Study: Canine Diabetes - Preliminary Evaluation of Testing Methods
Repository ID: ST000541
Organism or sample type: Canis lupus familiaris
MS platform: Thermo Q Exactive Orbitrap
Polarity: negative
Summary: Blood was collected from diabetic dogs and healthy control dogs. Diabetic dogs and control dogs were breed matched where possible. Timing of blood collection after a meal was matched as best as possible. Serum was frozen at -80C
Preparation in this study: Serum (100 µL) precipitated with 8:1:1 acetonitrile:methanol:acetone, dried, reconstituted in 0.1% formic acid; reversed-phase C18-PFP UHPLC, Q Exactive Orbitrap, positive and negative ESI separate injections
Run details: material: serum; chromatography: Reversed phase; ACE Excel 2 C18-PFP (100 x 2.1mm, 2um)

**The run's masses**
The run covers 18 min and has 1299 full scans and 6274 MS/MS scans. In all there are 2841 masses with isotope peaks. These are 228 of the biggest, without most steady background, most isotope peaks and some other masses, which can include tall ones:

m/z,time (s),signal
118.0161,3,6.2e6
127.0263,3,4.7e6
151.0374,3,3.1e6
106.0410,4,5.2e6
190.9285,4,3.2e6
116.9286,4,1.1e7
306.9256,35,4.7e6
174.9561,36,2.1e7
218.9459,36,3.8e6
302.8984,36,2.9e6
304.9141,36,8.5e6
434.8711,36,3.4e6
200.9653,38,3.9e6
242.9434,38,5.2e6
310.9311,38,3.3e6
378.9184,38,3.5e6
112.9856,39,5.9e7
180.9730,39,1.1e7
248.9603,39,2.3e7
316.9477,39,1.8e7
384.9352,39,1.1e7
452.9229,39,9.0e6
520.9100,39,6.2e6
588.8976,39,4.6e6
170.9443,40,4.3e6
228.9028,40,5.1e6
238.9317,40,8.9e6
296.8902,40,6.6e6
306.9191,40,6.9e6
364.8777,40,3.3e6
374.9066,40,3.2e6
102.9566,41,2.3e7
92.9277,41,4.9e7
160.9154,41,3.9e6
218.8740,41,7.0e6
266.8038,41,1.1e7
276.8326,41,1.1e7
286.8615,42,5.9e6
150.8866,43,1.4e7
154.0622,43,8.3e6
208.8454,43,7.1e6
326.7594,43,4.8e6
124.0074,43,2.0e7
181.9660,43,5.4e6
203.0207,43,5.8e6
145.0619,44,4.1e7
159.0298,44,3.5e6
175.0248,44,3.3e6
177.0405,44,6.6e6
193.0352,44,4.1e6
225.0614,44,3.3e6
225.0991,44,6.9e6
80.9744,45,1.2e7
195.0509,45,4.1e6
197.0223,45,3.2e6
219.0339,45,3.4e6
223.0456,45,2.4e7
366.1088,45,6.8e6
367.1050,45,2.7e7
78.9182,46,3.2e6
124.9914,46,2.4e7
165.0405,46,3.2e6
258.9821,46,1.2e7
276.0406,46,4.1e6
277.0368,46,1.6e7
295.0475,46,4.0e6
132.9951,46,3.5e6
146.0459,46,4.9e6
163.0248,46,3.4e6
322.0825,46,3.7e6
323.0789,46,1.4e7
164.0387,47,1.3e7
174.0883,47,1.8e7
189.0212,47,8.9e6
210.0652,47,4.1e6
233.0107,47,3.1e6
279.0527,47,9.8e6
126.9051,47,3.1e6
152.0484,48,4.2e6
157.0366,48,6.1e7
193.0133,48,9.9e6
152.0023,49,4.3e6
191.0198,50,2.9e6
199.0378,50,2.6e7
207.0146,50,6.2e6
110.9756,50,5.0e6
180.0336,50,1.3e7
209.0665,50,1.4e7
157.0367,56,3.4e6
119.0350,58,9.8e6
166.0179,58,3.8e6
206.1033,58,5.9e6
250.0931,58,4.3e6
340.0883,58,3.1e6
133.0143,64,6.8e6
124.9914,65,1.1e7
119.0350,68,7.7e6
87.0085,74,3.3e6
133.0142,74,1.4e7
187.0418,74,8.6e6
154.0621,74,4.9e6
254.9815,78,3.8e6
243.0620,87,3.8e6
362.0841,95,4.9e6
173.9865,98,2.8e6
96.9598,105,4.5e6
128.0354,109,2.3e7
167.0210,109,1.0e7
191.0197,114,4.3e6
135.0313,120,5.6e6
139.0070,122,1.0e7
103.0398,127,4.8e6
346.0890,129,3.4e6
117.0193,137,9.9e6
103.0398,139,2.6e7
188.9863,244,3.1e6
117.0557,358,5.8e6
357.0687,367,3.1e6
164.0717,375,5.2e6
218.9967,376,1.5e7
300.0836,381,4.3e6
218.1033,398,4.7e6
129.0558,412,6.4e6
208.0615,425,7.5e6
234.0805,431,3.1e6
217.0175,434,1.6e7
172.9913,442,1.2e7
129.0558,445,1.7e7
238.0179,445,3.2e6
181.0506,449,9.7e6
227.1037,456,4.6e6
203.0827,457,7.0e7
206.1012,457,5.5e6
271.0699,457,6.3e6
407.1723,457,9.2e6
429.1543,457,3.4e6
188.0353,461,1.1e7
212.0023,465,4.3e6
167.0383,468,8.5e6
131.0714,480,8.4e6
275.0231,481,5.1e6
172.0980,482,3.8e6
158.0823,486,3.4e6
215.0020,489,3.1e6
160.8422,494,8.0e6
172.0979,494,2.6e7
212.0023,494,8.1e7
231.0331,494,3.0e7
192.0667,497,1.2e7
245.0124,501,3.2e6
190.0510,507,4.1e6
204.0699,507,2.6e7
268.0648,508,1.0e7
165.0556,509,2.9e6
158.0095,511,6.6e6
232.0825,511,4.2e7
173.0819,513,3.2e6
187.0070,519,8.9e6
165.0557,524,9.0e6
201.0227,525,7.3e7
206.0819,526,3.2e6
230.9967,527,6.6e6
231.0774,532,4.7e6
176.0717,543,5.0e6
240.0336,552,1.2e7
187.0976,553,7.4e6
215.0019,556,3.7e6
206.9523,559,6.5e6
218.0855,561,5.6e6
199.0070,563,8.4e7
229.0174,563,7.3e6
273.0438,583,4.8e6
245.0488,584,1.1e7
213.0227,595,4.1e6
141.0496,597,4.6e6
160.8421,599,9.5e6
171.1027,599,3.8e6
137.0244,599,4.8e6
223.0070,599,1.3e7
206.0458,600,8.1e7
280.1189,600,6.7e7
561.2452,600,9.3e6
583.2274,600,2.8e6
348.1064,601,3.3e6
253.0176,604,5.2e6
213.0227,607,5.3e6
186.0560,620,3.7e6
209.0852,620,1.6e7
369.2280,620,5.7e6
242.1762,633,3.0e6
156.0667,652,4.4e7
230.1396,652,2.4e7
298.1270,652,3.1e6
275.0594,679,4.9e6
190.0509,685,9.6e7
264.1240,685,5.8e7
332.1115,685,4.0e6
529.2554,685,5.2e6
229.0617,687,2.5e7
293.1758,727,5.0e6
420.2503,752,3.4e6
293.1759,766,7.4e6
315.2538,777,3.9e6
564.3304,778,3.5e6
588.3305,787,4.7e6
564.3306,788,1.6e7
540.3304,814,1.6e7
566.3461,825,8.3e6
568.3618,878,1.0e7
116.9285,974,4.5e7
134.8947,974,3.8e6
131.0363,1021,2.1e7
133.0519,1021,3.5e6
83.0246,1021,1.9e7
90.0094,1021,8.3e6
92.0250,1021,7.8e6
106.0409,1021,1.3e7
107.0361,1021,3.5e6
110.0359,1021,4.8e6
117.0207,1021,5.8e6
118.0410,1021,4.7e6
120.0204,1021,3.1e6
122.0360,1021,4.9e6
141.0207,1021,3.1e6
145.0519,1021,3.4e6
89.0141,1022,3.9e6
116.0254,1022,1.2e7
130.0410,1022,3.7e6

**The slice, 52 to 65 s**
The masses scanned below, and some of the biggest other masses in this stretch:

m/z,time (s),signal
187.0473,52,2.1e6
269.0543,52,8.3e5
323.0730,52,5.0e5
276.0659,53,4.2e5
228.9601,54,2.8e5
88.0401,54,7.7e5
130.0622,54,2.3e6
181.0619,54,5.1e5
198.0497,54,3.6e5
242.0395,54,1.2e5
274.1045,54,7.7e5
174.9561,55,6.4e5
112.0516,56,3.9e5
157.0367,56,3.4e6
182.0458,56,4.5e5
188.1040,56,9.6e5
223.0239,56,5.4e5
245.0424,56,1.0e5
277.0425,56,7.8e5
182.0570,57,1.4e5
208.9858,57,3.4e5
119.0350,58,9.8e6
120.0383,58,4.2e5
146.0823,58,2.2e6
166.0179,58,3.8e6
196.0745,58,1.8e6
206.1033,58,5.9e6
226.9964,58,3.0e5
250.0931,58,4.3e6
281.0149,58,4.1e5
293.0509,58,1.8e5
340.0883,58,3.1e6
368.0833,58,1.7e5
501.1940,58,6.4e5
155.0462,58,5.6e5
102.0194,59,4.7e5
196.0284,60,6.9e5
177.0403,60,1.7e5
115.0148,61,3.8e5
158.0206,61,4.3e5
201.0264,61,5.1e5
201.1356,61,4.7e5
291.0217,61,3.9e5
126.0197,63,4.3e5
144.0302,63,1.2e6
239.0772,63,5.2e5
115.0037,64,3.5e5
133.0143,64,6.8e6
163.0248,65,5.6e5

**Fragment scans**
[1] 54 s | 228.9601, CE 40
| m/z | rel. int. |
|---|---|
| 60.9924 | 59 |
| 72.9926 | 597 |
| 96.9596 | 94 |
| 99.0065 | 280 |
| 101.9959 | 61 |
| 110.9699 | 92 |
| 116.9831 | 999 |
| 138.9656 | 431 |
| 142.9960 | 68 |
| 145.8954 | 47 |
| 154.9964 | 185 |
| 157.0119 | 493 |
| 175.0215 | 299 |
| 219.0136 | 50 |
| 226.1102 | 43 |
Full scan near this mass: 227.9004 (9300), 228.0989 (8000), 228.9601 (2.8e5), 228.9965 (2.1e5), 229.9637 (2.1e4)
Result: Reads as inorganic or metal-containing ion. A better scan would help confirm this. (p = 0.78)

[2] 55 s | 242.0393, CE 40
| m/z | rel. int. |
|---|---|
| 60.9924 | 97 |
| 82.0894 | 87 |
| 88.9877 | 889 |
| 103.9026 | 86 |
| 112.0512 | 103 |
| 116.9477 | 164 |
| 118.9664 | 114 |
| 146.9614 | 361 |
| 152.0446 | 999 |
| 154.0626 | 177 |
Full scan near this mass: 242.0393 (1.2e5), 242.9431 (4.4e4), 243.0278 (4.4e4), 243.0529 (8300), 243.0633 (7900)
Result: No annotation.

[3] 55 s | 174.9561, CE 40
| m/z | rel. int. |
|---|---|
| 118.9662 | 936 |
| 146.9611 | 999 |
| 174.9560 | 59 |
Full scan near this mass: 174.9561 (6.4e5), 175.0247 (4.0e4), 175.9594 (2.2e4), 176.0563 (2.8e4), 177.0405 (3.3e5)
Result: Likely calcium adduct ion: CaC3H3O6-. A better scan would help confirm this. (p = 0.87)

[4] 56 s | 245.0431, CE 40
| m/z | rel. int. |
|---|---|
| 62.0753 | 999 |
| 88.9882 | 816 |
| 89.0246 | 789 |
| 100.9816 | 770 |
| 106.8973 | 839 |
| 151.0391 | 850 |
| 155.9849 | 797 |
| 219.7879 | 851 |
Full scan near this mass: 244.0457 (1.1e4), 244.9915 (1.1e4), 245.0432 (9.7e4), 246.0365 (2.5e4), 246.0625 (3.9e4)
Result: Tentative composition C7H14ClO7-. This ion alone may not settle the call. Much of the strong signal is not assigned to this ion.

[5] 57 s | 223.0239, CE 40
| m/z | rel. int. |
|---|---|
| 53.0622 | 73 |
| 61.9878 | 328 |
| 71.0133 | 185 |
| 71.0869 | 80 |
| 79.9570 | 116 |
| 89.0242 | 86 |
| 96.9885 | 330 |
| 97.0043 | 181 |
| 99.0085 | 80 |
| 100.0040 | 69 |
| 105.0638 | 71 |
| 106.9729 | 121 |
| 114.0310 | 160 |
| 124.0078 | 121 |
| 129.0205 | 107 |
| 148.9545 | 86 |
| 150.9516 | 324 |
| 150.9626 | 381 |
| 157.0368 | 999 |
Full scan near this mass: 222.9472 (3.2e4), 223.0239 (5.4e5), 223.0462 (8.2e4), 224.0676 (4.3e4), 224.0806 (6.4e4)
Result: Composition C5H8ClN4O4-; not identified further. This ion alone may not settle the call. (p = 0.98).
Peak formulas, by exact mass: 71.0133 = C3H3O2-; 89.0242 = C3H5O3-; 97.0043 = C3HN2O2-; 100.0040 = C3H2NO3-; 114.0310 = C3H4N3O2-; 157.0368 = C4H5N4O3- loss of CH3ClO

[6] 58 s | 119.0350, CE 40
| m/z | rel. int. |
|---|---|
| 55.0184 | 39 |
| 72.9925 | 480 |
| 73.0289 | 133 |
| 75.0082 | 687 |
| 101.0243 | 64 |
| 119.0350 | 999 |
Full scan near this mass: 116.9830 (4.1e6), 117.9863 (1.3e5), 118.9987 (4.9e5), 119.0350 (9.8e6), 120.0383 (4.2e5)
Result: Composition C4H7O4-; not identified further. (p = 1.00). Class: Organooxygen compounds.
Peak formulas, by exact mass: 55.0184 = C3H3O- loss of CH2O2 + H2O; 72.9925 = C2HO3- loss of C2H6O; 73.0289 = C3H5O2- loss of CH2O2; 75.0082 = C2H3O3- loss of C2H4O; 101.0243 = C4H5O3- loss of H2O; 119.0350 = precursor

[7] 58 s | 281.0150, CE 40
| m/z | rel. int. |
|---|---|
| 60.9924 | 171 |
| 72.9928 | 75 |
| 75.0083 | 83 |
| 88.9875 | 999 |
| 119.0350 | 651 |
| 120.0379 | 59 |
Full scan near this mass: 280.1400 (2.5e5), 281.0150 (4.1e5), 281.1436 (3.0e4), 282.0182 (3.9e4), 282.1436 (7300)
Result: Ranked ion formulas (unconfirmed): C8H9O11- 0.98. The first would be C8H10O11 as [M-H]-. If C8H9O11-: fragment formulas: 119.0350 C4H7O4-, 88.9875 C2HO4-, 75.0083 C2H3O3-, 72.9928 C2HO3-, 60.9924 CHO3-.

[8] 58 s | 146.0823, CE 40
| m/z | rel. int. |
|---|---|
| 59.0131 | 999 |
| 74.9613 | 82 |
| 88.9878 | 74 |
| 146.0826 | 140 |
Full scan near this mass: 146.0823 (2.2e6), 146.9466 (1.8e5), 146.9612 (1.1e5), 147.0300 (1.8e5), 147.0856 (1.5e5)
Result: Likely formula C6H13NO3 ([M-H]-, ion C6H12NO3-). (p = 0.71).
Peak formulas, by exact mass: 59.0131 = C2H3O2- loss of C4H9NO; 146.0826 = precursor

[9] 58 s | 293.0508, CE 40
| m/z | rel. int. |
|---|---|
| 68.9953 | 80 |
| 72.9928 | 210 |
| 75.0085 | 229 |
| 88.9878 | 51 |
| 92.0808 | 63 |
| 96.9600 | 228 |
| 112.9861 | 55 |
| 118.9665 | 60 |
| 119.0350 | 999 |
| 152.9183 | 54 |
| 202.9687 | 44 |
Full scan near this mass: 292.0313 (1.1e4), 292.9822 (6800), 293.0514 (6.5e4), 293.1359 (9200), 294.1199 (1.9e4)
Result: Ranked ion formulas (unconfirmed): C10H13O10- 0.90. The first would be C10H14O10 as [M-H]-. If C10H13O10-: fragment formulas: 119.0350 C4H7O4-, 88.9878 C2HO4-, 75.0085 C2H3O3-, 72.9928 C2HO3-.

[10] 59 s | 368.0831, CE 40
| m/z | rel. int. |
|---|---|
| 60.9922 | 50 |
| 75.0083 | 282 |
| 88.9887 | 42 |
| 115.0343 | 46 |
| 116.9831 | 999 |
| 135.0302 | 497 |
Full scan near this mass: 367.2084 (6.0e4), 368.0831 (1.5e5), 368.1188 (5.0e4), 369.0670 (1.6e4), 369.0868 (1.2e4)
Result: Formula C12H19NO12 ([M-H]-), rings plus double bonds: 4. No structure assigned.
Peak formulas, by exact mass: 60.9922 = CHO3-; 75.0083 = C2H3O3-; 88.9887 = C2HO4-; 116.9831 = C3HO5-; 135.0302 = C4H7O5-

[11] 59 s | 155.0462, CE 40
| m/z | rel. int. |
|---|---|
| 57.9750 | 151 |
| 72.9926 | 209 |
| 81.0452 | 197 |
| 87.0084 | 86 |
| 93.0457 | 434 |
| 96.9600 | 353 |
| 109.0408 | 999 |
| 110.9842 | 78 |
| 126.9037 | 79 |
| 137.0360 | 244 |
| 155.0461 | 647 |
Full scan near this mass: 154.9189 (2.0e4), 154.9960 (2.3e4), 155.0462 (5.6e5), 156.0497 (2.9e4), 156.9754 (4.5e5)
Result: Composition C6H7N2O3-; not identified further. (p = 1.00). Class: Azoles.
Peak formulas, by exact mass: 72.9926 = C2HO3- loss of C4H6N2; 81.0452 = C4H5N2- loss of C2H2O3; 87.0084 = C3H3O3- loss of C3H4N2; 93.0457 = C5H5N2- loss of CH2O3; 109.0408 = C5H5N2O- loss of CH2O2; 137.0360 = C6H5N2O2- loss of H2O; 155.0461 = precursor

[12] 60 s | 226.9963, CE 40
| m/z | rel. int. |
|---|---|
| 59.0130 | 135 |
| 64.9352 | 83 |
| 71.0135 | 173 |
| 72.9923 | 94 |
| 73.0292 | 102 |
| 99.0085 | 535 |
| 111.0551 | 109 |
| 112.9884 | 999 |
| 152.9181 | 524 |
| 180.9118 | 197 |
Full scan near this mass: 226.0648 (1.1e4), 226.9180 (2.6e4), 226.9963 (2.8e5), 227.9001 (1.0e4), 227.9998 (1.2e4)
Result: Likely formula C6H8O7 ([M+Cl]-, ion C6H8ClO7-). This ion alone may not settle the call. (p = 0.84).
Peak formulas, by exact mass: 59.0130 = C2H3O2-; 71.0135 = C3H3O2-; 72.9923 = C2HO3-; 73.0292 = C3H5O2-; 99.0085 = C4H3O3-; 112.9884 = C4HO4-

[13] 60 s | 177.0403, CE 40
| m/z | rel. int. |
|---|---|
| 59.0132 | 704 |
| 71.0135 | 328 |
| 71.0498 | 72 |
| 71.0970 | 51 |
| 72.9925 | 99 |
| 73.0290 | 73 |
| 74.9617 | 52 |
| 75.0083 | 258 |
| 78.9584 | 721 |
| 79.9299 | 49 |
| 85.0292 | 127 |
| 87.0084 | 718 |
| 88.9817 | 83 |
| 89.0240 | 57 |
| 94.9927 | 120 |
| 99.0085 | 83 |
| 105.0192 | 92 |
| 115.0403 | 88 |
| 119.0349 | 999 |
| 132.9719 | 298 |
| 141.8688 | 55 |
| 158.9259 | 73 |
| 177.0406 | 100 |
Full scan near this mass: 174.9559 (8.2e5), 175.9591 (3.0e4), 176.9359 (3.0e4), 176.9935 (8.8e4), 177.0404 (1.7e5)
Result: Composition C6H9O6-; not identified further. (p = 1.00).
Peak formulas, by exact mass: 59.0132 = C2H3O2-; 71.0135 = C3H3O2-; 71.0498 = C4H7O-; 72.9925 = C2HO3-; 73.0290 = C3H5O2-; 75.0083 = C2H3O3-; 85.0292 = C4H5O2- loss of C2H4O4; 87.0084 = C3H3O3- loss of C3H6O3; 89.0240 = C3H5O3- loss of C3H4O3; 99.0085 = C4H3O3- loss of C2H6O3; 105.0192 = C3H5O4- loss of C3H4O2; 115.0403 = C5H7O3- loss of CH2O3; 119.0349 = C4H7O4- loss of C2H2O2; 177.0406 = precursor

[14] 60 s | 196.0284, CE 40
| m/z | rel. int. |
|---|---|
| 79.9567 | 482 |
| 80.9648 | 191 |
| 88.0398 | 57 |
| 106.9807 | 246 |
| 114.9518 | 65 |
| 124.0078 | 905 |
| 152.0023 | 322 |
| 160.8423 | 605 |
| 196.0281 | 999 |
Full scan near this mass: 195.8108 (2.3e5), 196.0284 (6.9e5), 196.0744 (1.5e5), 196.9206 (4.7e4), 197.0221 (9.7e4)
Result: Likely formula C5H11NO5S ([M-H]-, ion C5H10NO5S-). (p = 0.96). Class: Organic sulfonic acids and derivatives.
Candidates for C5H11NO5S [M-H]-, with the chance of each: 2-(2-hydroxypropanoylamino)ethanesulfonic acid, CC(O)C(=O)NCCS(=O)(=O)O (in silico) (0.23); none of these (0.77)
Peak formulas, by exact mass: 80.9648 = HO3S-; 88.0398 = C3H6NO2-; 106.9807 = C2H3O3S- loss of C3H7NO2; 124.0078 = C2H6NO3S- loss of C3H4O2; 152.0023 = C3H6NO4S- loss of C2H4O; 196.0281 = precursor

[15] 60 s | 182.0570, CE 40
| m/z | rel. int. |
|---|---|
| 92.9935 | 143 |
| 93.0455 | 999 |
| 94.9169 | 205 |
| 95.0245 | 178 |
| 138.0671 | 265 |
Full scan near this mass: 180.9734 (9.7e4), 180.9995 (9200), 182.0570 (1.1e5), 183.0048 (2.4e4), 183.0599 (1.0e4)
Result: Likely formula C7H9N3O3 ([M-H]-, ion C7H8N3O3-). (p = 0.90).
Peak formulas, by exact mass: 93.0455 = C5H5N2- loss of C2H3NO3; 95.0245 = C4H3N2O- loss of C3H5NO2; 138.0671 = C6H8N3O- loss of CO2

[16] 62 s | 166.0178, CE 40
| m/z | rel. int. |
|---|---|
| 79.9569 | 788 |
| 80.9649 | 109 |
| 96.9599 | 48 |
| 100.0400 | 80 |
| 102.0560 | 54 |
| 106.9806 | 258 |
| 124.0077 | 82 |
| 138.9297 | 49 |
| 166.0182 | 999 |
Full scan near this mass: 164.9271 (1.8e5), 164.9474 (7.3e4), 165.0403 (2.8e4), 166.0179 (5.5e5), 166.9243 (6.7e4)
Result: [M-H]- of C4H9NO4S, probably N-Acetyltaurine, CC(=O)NCCS(=O)(=O)O. (p = 0.73). Class: Organic sulfonic acids and derivatives.
Candidates for C4H9NO4S [M-H]-, with the chance of each: N-Acetyltaurine, CC(=O)NCCS(=O)(=O)O (0.73); none of these (0.27)
Peak formulas, by exact mass: 80.9649 = HO3S- loss of C4H7NO; 96.9599 = HO4S- loss of C4H7N; 100.0400 = C4H6NO2- loss of H2O2S; 102.0560 = C4H8NO2- loss of O2S; 106.9806 = C2H3O3S- loss of C2H5NO; 124.0077 = C2H6NO3S- taurine; 166.0182 = precursor

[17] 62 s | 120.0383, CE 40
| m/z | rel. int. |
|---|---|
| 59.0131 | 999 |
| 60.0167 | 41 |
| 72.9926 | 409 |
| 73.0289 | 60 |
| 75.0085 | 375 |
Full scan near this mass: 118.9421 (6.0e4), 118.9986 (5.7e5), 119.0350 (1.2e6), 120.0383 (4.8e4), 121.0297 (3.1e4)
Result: Tentatively 4-Deoxythreonic acid, CC(O)C(O)C(=O)O or a related isomer (C4H8O4, [M-H]-). (p = 0.70) Class: Organooxygen compounds. What was isolated is the M+1 isotope of that ion.

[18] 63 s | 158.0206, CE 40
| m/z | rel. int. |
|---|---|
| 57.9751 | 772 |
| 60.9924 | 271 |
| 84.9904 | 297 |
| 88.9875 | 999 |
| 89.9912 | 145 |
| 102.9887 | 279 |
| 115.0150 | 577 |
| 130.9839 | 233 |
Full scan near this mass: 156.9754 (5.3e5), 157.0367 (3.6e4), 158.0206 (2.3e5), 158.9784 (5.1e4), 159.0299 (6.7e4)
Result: Tentative composition C4H4N3O4-. (p = 0.78).
Peak formulas, by exact mass: 60.9924 = CHO3- loss of C3H3N3O; 88.9875 = C2HO4- loss of C2H3N3; 115.0150 = C3H3N2O3- loss of HNCO

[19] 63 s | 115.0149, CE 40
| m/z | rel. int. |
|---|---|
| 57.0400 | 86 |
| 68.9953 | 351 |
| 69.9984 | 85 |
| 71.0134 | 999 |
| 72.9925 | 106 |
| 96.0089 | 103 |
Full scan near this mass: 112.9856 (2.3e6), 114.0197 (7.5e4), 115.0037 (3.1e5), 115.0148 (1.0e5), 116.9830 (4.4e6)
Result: Appears at about the same time as scan 18, whose fragments include this mass, so it may be a piece broken off in the ion source. From this scan alone: Composition C3H3N2O3-; not identified further. The spectrum may be mixed.

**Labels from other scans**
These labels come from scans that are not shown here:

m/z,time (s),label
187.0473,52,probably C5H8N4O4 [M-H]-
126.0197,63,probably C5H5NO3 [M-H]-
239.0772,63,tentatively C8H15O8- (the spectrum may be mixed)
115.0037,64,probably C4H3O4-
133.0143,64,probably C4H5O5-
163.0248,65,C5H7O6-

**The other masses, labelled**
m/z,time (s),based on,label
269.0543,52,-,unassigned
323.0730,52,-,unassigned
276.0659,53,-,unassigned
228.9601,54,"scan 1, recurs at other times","probably an inorganic or metal-containing ion (perhaps background, or a peak's tail)"
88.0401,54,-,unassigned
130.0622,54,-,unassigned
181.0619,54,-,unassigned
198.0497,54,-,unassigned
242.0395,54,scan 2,unassigned
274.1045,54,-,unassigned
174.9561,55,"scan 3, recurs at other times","probably a calcium adduct ion (perhaps background, or a peak's tail)"
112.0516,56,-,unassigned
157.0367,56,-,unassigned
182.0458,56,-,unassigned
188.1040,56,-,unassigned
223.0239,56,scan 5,probably C5H8ClN4O4-
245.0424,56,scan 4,tentatively C7H14ClO7- (the spectrum may be mixed)
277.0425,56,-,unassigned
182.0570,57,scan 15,probably C7H9N3O3 [M-H]-
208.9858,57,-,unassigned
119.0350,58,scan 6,C4H7O4-
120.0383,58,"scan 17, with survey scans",probably an isotope peak of 119.0350
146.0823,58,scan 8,probably C6H13NO3 [M-H]-
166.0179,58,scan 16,"likely N-Acetyltaurine, C4H9NO4S [M-H]-"
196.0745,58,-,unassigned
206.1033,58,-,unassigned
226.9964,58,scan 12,probably C6H8O7 [M+Cl]-
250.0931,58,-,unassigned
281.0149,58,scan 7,unassigned
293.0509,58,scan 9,unassigned
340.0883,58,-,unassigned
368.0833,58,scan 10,probably C12H19NO12 [M-H]-
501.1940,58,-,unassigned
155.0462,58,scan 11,C6H7N2O3-
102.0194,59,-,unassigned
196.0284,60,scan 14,probably C5H11NO5S [M-H]-
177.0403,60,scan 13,C6H9O6-
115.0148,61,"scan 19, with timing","C3H3N2O3-, probably an in-source fragment of the molecule that gives 158.0206 (tentatively C4H4N3O4-)"
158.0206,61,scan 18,tentatively C4H4N3O4-
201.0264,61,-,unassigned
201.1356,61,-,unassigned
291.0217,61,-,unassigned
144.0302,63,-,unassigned